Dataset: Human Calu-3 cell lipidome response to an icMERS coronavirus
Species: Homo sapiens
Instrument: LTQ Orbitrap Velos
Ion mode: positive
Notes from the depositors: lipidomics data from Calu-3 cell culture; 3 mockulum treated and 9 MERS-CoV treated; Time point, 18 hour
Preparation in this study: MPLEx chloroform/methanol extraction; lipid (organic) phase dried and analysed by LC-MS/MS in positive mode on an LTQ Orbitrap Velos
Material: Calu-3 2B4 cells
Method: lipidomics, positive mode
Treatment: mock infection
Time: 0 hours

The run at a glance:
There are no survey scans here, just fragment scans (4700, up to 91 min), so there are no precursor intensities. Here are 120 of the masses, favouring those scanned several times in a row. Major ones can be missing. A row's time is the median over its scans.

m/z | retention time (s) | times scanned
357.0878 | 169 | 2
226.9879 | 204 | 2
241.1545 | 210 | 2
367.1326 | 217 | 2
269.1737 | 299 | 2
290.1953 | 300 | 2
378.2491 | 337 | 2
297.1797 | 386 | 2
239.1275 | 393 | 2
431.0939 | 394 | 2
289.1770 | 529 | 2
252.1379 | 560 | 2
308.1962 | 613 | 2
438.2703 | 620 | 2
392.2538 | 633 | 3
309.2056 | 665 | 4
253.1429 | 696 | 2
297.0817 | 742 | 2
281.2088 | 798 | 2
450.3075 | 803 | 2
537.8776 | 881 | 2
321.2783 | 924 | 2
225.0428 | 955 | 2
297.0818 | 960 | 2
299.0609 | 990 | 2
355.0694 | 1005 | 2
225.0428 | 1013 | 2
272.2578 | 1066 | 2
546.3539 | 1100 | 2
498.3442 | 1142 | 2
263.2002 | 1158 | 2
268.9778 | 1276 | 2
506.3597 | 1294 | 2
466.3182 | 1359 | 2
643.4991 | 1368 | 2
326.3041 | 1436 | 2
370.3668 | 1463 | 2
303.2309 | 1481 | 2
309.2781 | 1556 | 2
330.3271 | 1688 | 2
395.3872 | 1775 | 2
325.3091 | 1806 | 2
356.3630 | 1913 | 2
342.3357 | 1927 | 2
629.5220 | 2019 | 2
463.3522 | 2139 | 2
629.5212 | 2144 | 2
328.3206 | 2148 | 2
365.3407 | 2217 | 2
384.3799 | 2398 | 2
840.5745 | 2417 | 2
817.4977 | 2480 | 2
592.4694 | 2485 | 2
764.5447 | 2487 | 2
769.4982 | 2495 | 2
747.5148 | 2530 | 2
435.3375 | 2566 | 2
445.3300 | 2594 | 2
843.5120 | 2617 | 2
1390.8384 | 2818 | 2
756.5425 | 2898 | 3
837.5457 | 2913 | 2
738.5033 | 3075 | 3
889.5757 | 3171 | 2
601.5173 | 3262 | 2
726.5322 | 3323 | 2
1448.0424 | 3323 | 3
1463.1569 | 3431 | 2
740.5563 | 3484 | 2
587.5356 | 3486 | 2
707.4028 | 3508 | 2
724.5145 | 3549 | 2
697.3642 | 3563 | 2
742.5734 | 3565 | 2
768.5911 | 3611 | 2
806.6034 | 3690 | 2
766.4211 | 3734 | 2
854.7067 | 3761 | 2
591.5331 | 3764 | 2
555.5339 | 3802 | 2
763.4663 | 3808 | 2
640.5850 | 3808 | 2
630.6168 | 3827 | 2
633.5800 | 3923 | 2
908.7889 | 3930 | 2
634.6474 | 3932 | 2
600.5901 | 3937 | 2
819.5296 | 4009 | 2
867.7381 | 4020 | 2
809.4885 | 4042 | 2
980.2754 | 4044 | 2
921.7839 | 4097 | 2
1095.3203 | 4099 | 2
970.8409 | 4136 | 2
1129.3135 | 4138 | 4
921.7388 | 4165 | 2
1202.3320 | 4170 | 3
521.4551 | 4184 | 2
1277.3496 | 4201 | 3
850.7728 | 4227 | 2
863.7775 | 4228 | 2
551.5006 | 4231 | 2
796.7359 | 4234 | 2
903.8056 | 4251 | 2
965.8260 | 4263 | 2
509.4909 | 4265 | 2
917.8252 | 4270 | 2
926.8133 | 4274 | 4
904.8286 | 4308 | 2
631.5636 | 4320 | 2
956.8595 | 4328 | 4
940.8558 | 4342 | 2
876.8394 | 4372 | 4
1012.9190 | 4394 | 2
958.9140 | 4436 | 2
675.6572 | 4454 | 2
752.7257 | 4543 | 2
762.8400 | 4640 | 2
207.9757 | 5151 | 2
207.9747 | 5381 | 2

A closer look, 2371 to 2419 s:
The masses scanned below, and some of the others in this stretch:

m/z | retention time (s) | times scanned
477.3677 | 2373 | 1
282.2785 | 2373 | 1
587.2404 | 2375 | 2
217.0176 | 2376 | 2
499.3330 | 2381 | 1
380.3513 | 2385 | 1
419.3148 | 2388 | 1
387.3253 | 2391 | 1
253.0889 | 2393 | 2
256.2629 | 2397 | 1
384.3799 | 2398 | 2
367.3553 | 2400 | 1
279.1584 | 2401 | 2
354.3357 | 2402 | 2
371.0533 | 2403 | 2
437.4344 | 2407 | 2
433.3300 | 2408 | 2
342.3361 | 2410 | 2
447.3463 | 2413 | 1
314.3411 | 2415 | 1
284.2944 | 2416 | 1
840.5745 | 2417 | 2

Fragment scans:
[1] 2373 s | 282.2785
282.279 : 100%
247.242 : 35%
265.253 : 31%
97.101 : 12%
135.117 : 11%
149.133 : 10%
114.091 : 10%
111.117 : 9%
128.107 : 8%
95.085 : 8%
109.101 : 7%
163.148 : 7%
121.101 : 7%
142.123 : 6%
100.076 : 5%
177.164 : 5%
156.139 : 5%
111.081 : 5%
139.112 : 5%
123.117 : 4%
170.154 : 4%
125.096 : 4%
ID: FA 18:1 amide, C18H35NO, [M+H]+ (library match). The chain is known only by its carbons and double bonds. (fatty acid amide).
Peak assignments:
  m/z 95.085 C7H11+
  m/z 97.101 C7H13+
  m/z 100.076 C5H10NO+
  m/z 109.101 C8H13+
  m/z 111.081 C7H11O+
  m/z 111.117 C8H15+
  m/z 114.091 C6H12NO+
  m/z 121.101 C9H13+
  m/z 123.117 C9H15+
  m/z 125.096 C8H13O+
  m/z 128.107 C7H14NO+
  m/z 135.117 C10H15+
  m/z 139.112 C9H15O+
  m/z 142.123 C8H16NO+
  m/z 149.133 C11H17+
  m/z 156.139 C9H18NO+
  m/z 170.154 C10H20NO+
  m/z 247.242 C18H31+ loss of H2O + NH3
  m/z 265.253 C18H33O+ loss of NH3
  m/z 282.279 precursor

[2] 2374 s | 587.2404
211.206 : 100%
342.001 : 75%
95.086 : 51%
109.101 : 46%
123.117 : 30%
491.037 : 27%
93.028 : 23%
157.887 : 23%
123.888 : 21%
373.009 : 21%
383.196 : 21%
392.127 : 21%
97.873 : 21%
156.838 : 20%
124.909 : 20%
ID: Small ions: 123.117 C9H15+, 109.101 C8H13+, 95.086 C7H11+.

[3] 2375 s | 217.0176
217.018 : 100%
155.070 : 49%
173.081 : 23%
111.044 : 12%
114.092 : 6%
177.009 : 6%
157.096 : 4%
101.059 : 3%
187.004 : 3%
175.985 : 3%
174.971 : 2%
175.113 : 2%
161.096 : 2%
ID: Small ions: 111.044 C6H7O2+.

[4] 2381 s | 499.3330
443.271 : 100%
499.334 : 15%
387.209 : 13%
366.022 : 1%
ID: Ion formula probably C31H48O3P+. Class: Benzene and substituted derivatives.
Peak assignments:
  m/z 387.209 C23H32O3P+
  m/z 443.271 C27H40O3P+ loss of C4H8
  m/z 499.334 precursor

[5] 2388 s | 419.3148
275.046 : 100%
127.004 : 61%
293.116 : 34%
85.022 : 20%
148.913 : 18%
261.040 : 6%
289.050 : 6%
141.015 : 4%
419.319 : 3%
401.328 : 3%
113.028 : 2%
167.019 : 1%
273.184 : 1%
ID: Ion formula probably C26H43O4+. This scan alone may not settle the call. Much of the strong signal is not assigned to this ion.

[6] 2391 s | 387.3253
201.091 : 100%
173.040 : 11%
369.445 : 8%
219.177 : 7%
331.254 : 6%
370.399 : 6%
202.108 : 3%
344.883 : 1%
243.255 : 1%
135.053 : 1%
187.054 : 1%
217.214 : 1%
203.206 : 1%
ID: Formula candidates: C26H43O2+, score 0.19.

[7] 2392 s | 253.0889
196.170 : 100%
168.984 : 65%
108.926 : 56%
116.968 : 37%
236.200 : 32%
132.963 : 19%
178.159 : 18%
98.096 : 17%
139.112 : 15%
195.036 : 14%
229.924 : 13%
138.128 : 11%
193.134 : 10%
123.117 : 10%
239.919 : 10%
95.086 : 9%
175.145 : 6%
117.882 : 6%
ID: Small ions: 139.112 C9H15O+, 123.117 C9H15+, 95.086 C7H11+.

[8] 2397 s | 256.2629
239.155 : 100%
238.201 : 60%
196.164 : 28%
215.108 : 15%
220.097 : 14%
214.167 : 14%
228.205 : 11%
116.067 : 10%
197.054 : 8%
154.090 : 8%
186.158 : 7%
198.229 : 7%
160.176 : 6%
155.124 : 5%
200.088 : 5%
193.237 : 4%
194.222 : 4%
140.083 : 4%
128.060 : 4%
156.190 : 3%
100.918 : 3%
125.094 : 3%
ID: Ion formula probably C16H34NO+. Much of the strong signal is not assigned to this ion.

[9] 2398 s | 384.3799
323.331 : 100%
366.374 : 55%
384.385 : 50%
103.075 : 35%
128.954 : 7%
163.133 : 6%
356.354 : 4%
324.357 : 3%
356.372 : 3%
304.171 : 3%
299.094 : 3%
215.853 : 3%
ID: Ion C24H50NO2+, likely [M+H]+ of C24H49NO2; structure open.
Peak assignments:
  m/z 103.075 C5H11O2+
  m/z 323.331 C22H43O+ loss of C2H7NO
  m/z 366.374 C24H48NO+ loss of H2O
  m/z 384.385 precursor
Possible structures for C24H49NO2 [M+H]+ (probability):
  0.16 NAE 22:0, CCCCCCCCCCCCCCCCCCCCCC(=O)NCCO
  0.84 other

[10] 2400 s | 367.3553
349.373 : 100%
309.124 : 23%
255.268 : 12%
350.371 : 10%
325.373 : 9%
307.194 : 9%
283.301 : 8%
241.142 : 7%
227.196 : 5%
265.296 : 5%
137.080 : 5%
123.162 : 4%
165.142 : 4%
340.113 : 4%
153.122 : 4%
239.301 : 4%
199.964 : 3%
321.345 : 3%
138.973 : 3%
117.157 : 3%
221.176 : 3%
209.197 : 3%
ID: Composition C24H47O2+; not identified further. This scan alone may not settle the call. Much of the strong signal is not assigned to this ion.

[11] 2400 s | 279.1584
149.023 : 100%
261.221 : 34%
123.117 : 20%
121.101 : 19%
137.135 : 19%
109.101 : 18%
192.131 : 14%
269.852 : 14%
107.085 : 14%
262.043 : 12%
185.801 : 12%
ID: Ion C16H23O4+, likely [M+H]+ of C16H22O4; structure open. Class: Benzene and substituted derivatives.
Peak assignments:
  m/z 109.101 C8H13+
  m/z 121.101 C9H13+
  m/z 123.117 C9H15+
  m/z 149.023 C8H5O3+
Possible structures for C16H22O4 [M+H]+ (probability):
  0.30 Dibutyl phthalate, CCCCOC(=O)c1ccccc1C(=O)OCCCC
  0.03 Octyl hydrogen phthalate, CCCCCCCCOC(=O)c1ccccc1C(=O)O
  0.03 Diisobutyl phthalate, CC(C)COC(=O)c1ccccc1C(=O)OCC(C)C
  0.64 other

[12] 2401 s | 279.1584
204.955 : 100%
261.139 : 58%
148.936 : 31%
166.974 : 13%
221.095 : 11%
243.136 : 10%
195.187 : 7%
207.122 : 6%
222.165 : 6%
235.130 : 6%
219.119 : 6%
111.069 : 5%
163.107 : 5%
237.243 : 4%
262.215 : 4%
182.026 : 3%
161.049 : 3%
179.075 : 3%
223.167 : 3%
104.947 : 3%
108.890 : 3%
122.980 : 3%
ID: Composition C16H23O4+; not identified further. This scan alone may not settle the call. Much of the strong signal is not assigned to this ion.

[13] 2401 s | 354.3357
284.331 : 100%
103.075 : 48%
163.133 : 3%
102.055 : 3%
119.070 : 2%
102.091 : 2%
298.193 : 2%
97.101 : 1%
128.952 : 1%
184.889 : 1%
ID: Ion C22H44NO2+, likely [M+H]+ of C22H43NO2; structure open.
Peak assignments:
  m/z 103.075 C5H11O2+
  m/z 284.331 C19H42N+ loss of C3H2O2

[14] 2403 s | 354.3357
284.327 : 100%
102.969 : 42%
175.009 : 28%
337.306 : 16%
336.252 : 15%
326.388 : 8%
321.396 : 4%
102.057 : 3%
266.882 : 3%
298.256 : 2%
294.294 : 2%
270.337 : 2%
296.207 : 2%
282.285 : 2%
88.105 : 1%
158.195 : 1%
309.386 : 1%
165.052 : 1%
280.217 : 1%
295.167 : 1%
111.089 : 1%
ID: Ion formula probably C22H44NO2+. Much of the strong signal is not assigned to this ion.

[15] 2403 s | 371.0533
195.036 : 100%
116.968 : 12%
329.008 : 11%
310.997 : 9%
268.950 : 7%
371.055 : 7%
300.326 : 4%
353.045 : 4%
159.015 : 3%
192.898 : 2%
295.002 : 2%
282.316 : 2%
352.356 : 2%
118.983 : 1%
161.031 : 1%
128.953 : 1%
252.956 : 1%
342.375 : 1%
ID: Reads as metal adduct ion.

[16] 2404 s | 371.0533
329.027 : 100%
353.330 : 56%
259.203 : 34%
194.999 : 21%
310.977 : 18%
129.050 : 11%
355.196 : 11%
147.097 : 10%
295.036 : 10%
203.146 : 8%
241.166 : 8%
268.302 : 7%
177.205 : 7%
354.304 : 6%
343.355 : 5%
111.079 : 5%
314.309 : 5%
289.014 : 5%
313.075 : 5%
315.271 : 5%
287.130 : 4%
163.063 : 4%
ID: Reads as metal adduct ion. This scan alone may not settle the call.

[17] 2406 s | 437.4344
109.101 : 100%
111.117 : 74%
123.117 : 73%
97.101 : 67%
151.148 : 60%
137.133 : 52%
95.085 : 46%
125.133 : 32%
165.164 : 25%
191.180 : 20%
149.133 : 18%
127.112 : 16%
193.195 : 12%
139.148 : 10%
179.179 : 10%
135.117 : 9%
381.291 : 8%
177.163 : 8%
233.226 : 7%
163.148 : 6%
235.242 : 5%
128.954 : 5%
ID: Ion C29H57O2+, likely [M+H]+ of C29H56O2; structure open.
Peak assignments:
  m/z 95.085 C7H11+
  m/z 97.101 C7H13+
  m/z 109.101 C8H13+
  m/z 111.117 C8H15+
  m/z 123.117 C9H15+
  m/z 125.133 C9H17+
  m/z 127.112 C8H15O+
  m/z 135.117 C10H15+
  m/z 137.133 C10H17+
  m/z 139.148 C10H19+
  m/z 149.133 C11H17+
  m/z 151.148 C11H19+
  m/z 163.148 C12H19+
  m/z 165.164 C12H21+
  m/z 177.163 C13H21+
  m/z 179.179 C13H23+
  m/z 191.180 C14H23+
  m/z 193.195 C14H25+
  m/z 233.226 C17H29+
  m/z 235.242 C17H31+

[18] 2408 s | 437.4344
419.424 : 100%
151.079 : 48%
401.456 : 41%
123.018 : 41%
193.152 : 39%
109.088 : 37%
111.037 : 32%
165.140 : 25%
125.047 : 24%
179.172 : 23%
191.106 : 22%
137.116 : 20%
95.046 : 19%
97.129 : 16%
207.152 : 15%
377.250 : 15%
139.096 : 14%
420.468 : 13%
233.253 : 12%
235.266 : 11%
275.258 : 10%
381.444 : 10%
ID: Ion formula probably C29H57O2+. Much of the strong signal is not assigned to this ion.

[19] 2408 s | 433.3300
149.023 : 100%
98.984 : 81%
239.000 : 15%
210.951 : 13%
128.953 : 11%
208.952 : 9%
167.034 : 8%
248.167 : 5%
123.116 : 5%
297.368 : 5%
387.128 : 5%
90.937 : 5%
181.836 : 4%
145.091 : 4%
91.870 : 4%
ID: Ion formula probably C27H45O4+.

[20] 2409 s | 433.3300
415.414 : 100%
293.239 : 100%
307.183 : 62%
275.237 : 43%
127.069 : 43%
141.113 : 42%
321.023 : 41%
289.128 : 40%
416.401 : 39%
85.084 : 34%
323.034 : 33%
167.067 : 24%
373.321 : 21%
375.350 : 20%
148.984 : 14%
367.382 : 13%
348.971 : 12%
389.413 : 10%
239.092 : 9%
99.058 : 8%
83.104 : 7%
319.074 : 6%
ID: Ion formula probably C27H45O4+. Much of the strong signal is not assigned to this ion.

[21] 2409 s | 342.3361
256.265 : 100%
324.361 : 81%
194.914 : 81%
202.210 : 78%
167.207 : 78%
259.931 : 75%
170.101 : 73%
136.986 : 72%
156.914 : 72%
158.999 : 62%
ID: Composition C21H44NO2+; not identified further.

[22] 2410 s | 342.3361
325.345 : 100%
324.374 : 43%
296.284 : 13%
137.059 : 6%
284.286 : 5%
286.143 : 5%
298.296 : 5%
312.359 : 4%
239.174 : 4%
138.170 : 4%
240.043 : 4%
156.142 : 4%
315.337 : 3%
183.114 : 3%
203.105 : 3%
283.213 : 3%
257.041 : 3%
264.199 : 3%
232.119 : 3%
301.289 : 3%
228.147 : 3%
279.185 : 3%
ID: Ion formula probably C21H44NO2+. Much of the strong signal is not assigned to this ion.

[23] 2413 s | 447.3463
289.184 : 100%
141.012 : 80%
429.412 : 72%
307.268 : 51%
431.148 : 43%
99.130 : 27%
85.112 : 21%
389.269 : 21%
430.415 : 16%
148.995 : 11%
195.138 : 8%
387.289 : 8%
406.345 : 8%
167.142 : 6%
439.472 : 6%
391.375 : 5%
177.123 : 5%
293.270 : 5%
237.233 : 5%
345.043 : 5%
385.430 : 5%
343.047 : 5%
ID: Ion formula probably C28H47O4+. Much of the strong signal is not assigned to this ion.

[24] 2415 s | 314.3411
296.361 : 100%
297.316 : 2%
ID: Ion formula probably C20H44NO+. This scan alone may not settle the call.

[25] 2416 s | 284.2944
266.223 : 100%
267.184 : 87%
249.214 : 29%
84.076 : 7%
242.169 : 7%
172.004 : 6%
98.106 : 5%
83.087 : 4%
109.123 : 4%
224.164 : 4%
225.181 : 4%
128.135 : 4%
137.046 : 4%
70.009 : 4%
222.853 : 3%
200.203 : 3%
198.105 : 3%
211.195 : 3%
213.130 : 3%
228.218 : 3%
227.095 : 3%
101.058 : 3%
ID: Ion formula probably C18H38NO+. Much of the strong signal is not assigned to this ion.

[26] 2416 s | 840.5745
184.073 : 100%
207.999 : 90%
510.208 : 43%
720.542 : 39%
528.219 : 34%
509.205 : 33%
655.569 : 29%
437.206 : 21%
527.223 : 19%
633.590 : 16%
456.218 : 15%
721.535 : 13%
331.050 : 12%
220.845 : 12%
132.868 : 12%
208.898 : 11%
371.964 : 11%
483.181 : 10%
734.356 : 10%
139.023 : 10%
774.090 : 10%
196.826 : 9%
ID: Probably PS 40:4, C46H82NO10P, as [M+H]+.

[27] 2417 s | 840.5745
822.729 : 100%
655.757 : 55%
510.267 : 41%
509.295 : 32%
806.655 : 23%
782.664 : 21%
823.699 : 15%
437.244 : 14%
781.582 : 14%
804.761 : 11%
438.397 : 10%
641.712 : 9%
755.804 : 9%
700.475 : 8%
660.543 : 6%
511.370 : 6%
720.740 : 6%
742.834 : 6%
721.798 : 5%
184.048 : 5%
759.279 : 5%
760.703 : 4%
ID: Ion formula probably C46H83NO10P+. This scan alone may not settle the call.

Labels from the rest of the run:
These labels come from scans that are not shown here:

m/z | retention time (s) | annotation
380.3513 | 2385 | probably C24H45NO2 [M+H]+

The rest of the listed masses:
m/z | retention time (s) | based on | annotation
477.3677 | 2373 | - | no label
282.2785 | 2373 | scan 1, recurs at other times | putatively FA 18:1 amide, C18H35NO [M+H]+, usually a lab contaminant (perhaps background, or a peak's tail)
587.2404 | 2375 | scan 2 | no label
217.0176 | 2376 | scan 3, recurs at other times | no label (perhaps background, or a peak's tail)
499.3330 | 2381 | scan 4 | tentatively C31H48O3P+
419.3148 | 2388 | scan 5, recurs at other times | tentatively C26H43O4+ (the spectrum may be mixed) (perhaps background, or a peak's tail)
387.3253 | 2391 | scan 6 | no label
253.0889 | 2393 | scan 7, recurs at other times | no label (perhaps background, or a peak's tail)
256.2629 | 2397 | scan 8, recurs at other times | tentatively C16H34NO+ (the spectrum may be mixed) (perhaps background, or a peak's tail)
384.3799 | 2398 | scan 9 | probably C24H49NO2 [M+H]+
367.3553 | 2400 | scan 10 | probably C24H47O2+ (the spectrum may be mixed)
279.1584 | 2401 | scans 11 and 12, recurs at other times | probably C16H22O4 [M+H]+ (perhaps background, or a peak's tail)
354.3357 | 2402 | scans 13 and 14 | probably C22H43NO2 [M+H]+
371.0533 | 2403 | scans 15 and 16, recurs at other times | probably a metal adduct ion (perhaps background, or a peak's tail)
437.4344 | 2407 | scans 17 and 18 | probably C29H56O2 [M+H]+
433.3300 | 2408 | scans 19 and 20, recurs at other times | tentatively C27H45O4+ (perhaps background, or a peak's tail)
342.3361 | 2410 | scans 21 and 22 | probably C21H44NO2+
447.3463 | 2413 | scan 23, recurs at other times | tentatively C28H47O4+ (the spectrum may be mixed) (perhaps background, or a peak's tail)
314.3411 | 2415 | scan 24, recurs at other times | tentatively C20H44NO+ (perhaps background, or a peak's tail)
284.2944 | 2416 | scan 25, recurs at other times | tentatively C18H38NO+ (the spectrum may be mixed) (perhaps background, or a peak's tail)
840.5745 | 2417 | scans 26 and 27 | likely PS 40:4, C46H82NO10P [M+H]+